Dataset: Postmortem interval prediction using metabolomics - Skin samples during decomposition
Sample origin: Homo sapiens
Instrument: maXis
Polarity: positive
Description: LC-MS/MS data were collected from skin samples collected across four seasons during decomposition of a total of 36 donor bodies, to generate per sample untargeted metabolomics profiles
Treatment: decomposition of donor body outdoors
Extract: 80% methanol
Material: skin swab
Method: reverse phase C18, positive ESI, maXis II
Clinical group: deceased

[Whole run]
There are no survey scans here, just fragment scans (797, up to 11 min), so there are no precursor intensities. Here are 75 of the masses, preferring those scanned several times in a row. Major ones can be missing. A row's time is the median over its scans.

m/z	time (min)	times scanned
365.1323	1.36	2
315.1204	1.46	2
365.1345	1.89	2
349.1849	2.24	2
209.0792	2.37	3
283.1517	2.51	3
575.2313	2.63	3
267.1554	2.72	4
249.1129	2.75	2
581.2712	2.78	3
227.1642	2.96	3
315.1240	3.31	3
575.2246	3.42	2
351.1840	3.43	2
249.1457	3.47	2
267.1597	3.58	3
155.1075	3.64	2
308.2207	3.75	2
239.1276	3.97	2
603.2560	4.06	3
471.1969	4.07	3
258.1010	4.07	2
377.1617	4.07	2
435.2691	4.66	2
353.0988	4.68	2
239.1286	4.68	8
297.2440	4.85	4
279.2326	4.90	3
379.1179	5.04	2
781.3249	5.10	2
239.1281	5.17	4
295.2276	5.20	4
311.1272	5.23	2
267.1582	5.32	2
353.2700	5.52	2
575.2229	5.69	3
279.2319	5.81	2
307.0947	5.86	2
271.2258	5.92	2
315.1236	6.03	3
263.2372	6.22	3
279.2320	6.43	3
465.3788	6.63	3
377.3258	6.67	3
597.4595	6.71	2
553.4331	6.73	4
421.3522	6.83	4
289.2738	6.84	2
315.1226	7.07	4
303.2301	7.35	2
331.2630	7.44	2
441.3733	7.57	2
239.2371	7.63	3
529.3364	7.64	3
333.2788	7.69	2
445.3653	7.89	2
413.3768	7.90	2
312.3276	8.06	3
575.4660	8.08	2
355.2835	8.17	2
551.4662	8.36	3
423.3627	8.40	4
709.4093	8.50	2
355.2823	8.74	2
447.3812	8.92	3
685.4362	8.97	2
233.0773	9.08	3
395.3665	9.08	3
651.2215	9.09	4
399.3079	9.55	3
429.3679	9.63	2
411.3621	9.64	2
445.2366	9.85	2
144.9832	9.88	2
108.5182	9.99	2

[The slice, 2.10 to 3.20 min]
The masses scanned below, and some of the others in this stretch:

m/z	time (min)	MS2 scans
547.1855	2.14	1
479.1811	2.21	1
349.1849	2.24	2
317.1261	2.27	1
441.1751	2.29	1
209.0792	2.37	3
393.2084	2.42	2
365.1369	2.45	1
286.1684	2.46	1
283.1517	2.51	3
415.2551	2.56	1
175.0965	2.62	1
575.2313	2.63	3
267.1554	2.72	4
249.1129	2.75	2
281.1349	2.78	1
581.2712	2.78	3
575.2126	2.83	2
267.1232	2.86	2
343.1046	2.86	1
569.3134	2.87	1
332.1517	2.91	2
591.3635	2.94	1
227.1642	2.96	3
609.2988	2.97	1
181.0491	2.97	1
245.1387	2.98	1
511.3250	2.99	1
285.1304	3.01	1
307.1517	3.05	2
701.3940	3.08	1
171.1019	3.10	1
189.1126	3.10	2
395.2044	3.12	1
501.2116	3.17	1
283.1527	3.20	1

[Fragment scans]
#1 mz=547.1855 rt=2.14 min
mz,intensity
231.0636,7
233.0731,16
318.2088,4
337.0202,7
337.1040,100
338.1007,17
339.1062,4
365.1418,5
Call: Tentative formulas, best first: C25H31N4O8S+, score 0.09. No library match.

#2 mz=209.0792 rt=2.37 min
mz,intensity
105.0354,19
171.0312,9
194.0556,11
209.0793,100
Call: The ion is C11H13O4+. A better scan would help confirm this.

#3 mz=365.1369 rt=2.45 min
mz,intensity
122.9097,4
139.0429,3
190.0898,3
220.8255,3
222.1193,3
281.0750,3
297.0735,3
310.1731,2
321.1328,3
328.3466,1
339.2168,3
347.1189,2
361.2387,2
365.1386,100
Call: The ion is C20H22NaO5+. This ion alone may not settle the call.

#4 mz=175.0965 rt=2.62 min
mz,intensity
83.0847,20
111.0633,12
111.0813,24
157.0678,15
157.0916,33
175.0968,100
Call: Likely formula C8H14O4 ([M+H]+, ion C8H15O4+).

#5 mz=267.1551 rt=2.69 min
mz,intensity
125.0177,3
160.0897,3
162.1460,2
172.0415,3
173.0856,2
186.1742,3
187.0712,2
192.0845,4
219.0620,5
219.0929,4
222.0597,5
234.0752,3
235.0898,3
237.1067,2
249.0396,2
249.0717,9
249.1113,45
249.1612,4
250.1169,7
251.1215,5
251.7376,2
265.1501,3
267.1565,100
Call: Ion formula probably C15H23O4+. A better scan would help confirm this.

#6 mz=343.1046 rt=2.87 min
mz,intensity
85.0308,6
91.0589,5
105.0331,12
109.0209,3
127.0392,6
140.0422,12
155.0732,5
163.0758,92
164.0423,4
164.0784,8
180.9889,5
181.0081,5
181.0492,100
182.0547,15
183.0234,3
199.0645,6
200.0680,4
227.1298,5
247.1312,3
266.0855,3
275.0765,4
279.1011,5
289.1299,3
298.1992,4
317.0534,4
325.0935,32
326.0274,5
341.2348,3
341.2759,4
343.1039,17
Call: Ion formula probably C15H19O9+.
Peaks:
- m/z 343.1039 precursor
- m/z 325.0935 C15H17O8+ (loss of H2O)
- m/z 275.0765 C11H15O8+ (loss of C4H4O)
- m/z 227.1298 C12H19O4+ (loss of C3O5)
- m/z 181.0492 C9H9O4+ (loss of C6H10O5)
- m/z 163.0758 C10H11O2+ (loss of C5H8O7)
- m/z 127.0392 C6H7O3+
- m/z 105.0331 C7H5O+

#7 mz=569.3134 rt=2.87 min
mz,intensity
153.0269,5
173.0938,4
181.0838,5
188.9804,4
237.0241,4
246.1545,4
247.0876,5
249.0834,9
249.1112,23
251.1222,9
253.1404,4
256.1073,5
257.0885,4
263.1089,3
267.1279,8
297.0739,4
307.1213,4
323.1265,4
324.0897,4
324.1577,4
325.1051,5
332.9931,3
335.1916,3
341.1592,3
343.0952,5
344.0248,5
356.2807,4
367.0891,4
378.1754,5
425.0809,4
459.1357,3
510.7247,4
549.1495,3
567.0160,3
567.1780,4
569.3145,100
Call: The ion is C24H50NaO13+. This ion alone may not settle the call.

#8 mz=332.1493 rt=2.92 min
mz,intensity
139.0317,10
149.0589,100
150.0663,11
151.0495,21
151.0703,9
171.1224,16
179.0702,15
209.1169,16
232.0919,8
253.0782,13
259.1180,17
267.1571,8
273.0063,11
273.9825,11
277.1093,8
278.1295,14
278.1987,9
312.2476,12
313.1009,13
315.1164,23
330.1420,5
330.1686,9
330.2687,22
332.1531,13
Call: Likely Diethylene glycol dibenzoate, O=C(OCCOCCOC(=O)c1ccccc1)c1ccccc1 (C18H18O5, [M+NH4]+). A better scan would help confirm this.
Chance of each structure for C18H18O5 [M+NH4]+:
- Diethylene glycol dibenzoate, O=C(OCCOCCOC(=O)c1ccccc1)c1ccccc1 79%
- something else 21%
Peaks:
- m/z 332.1531 precursor
- m/z 277.1093 C15H17O5+ (loss of C3H5N)
- m/z 209.1169 C12H17O3+ (loss of C6H5NO2)
- m/z 179.0702 C10H11O3+ (piece *COCCOC(=O)c1ccccc1)
- m/z 149.0589 C9H9O2+ (piece *CCOC(=O)c1ccccc1)

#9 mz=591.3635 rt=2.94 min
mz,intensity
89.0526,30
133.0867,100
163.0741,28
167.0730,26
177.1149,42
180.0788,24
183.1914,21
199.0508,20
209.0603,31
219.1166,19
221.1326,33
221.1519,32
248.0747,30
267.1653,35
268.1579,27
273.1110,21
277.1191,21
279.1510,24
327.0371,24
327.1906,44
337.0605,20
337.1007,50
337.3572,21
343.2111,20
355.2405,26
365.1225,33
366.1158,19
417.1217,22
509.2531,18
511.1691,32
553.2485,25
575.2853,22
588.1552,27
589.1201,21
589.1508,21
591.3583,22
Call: Ion formula probably C26H55O14+. A better scan would help confirm this. Some main peaks are unassigned, so the spectrum may be mixed.

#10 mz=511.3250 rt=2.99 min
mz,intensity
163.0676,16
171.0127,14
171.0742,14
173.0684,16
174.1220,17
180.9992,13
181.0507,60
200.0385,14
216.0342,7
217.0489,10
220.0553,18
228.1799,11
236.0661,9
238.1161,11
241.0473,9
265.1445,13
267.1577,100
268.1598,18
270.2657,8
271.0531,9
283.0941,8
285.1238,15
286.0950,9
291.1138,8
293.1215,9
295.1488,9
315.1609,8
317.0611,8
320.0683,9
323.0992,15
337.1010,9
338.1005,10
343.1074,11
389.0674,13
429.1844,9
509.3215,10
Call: The ion is C26H48NaO8+. A better scan would help confirm this.
Peaks:
- m/z 295.1488 C14H24NaO5+
- m/z 265.1445 C15H21O4+
- m/z 181.0507 C9H9O4+
- m/z 180.9992 C4H5O8+

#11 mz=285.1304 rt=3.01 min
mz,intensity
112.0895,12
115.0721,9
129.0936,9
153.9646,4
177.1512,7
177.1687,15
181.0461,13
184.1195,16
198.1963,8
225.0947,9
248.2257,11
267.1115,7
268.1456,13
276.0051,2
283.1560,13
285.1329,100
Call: The ion is C12H22NaO6+. This ion alone may not settle the call.

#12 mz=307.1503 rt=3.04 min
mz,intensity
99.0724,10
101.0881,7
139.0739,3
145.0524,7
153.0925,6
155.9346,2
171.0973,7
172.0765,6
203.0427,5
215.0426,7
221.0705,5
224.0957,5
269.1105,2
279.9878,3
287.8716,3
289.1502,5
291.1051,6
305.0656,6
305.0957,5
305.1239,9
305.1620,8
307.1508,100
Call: Ion formula probably C15H24NaO5+. This ion alone may not settle the call.

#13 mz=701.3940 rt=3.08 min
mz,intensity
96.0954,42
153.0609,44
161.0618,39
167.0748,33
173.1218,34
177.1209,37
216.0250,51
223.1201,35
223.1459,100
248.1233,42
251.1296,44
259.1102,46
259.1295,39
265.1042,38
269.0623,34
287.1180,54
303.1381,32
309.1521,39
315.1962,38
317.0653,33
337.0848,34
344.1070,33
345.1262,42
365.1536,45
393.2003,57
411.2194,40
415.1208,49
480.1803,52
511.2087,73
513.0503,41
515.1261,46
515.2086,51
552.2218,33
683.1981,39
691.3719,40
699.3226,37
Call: Ion formula probably C30H62NaO16+. This ion alone may not settle the call.

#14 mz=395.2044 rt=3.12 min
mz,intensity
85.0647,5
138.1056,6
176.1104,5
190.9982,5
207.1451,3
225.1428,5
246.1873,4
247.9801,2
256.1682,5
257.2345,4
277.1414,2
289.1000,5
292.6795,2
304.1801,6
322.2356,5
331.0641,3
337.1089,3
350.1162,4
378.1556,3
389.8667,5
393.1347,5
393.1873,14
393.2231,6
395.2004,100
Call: Ion formula probably C19H32NaO7+. This ion alone may not settle the call.

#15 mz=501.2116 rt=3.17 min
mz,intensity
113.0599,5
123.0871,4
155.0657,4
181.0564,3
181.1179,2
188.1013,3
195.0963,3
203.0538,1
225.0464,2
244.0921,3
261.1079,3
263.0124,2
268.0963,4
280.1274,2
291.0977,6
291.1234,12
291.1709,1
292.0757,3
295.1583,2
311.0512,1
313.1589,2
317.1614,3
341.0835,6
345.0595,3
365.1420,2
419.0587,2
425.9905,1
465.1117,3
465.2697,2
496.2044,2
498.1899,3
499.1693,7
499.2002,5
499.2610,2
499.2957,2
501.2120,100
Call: Ion formula probably C25H34NaO9+. This ion alone may not settle the call.
Peaks:
- m/z 501.2120 precursor
- m/z 365.1420 C22H21O5+
- m/z 345.0595 C15H14NaO8+ (loss of C10H20O)
- m/z 317.1614 C15H25O7+ (loss of C10H9NaO2)
- m/z 311.0512 C15H12NaO6+ (loss of C10H22O3)
- m/z 291.1709 C19H24NaO+
- m/z 291.0977 C17H16NaO3+
- m/z 261.1079 C13H18NaO4+
- m/z 113.0599 C6H9O2+

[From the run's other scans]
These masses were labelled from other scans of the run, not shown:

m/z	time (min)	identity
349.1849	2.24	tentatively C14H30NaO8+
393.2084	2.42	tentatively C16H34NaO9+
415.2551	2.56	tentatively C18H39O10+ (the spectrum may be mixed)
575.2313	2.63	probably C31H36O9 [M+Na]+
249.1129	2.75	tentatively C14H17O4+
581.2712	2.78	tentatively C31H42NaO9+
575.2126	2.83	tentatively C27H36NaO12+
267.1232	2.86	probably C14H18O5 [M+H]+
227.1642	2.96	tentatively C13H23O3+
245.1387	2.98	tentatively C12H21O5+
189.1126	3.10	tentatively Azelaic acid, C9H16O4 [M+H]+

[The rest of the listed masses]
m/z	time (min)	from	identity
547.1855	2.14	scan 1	no label
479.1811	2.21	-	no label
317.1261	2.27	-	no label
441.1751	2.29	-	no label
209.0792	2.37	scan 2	probably C11H13O4+
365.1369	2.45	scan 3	probably C20H22NaO5+
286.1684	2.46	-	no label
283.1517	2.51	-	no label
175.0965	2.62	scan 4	probably C8H14O4 [M+H]+
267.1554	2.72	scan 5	tentatively C15H23O4+
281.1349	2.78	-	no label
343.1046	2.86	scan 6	tentatively C15H19O9+
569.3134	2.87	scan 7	probably C24H50NaO13+
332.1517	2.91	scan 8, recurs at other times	likely Diethylene glycol dibenzoate, C18H18O5 [M+NH4]+, usually a lab contaminant (perhaps background, or a peak's tail)
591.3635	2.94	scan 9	tentatively C26H55O14+ (the spectrum may be mixed)
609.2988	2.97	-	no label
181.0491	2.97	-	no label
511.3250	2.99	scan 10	probably C26H48NaO8+
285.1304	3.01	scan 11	probably C12H22NaO6+
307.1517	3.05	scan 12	tentatively C15H24NaO5+
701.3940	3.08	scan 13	tentatively C30H62NaO16+
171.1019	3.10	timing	probably [M+H-H2O]+ of the molecule that gives 189.1126 (tentatively Azelaic acid)
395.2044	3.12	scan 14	tentatively C19H32NaO7+
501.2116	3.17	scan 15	tentatively C25H34NaO9+
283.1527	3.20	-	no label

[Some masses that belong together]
- At 3.10 min, 2 masses probably come from one molecule, tentatively Azelaic acid (C9H16O4): 189.1126 [M+H]+ and 171.1019 [M+H-H2O]+.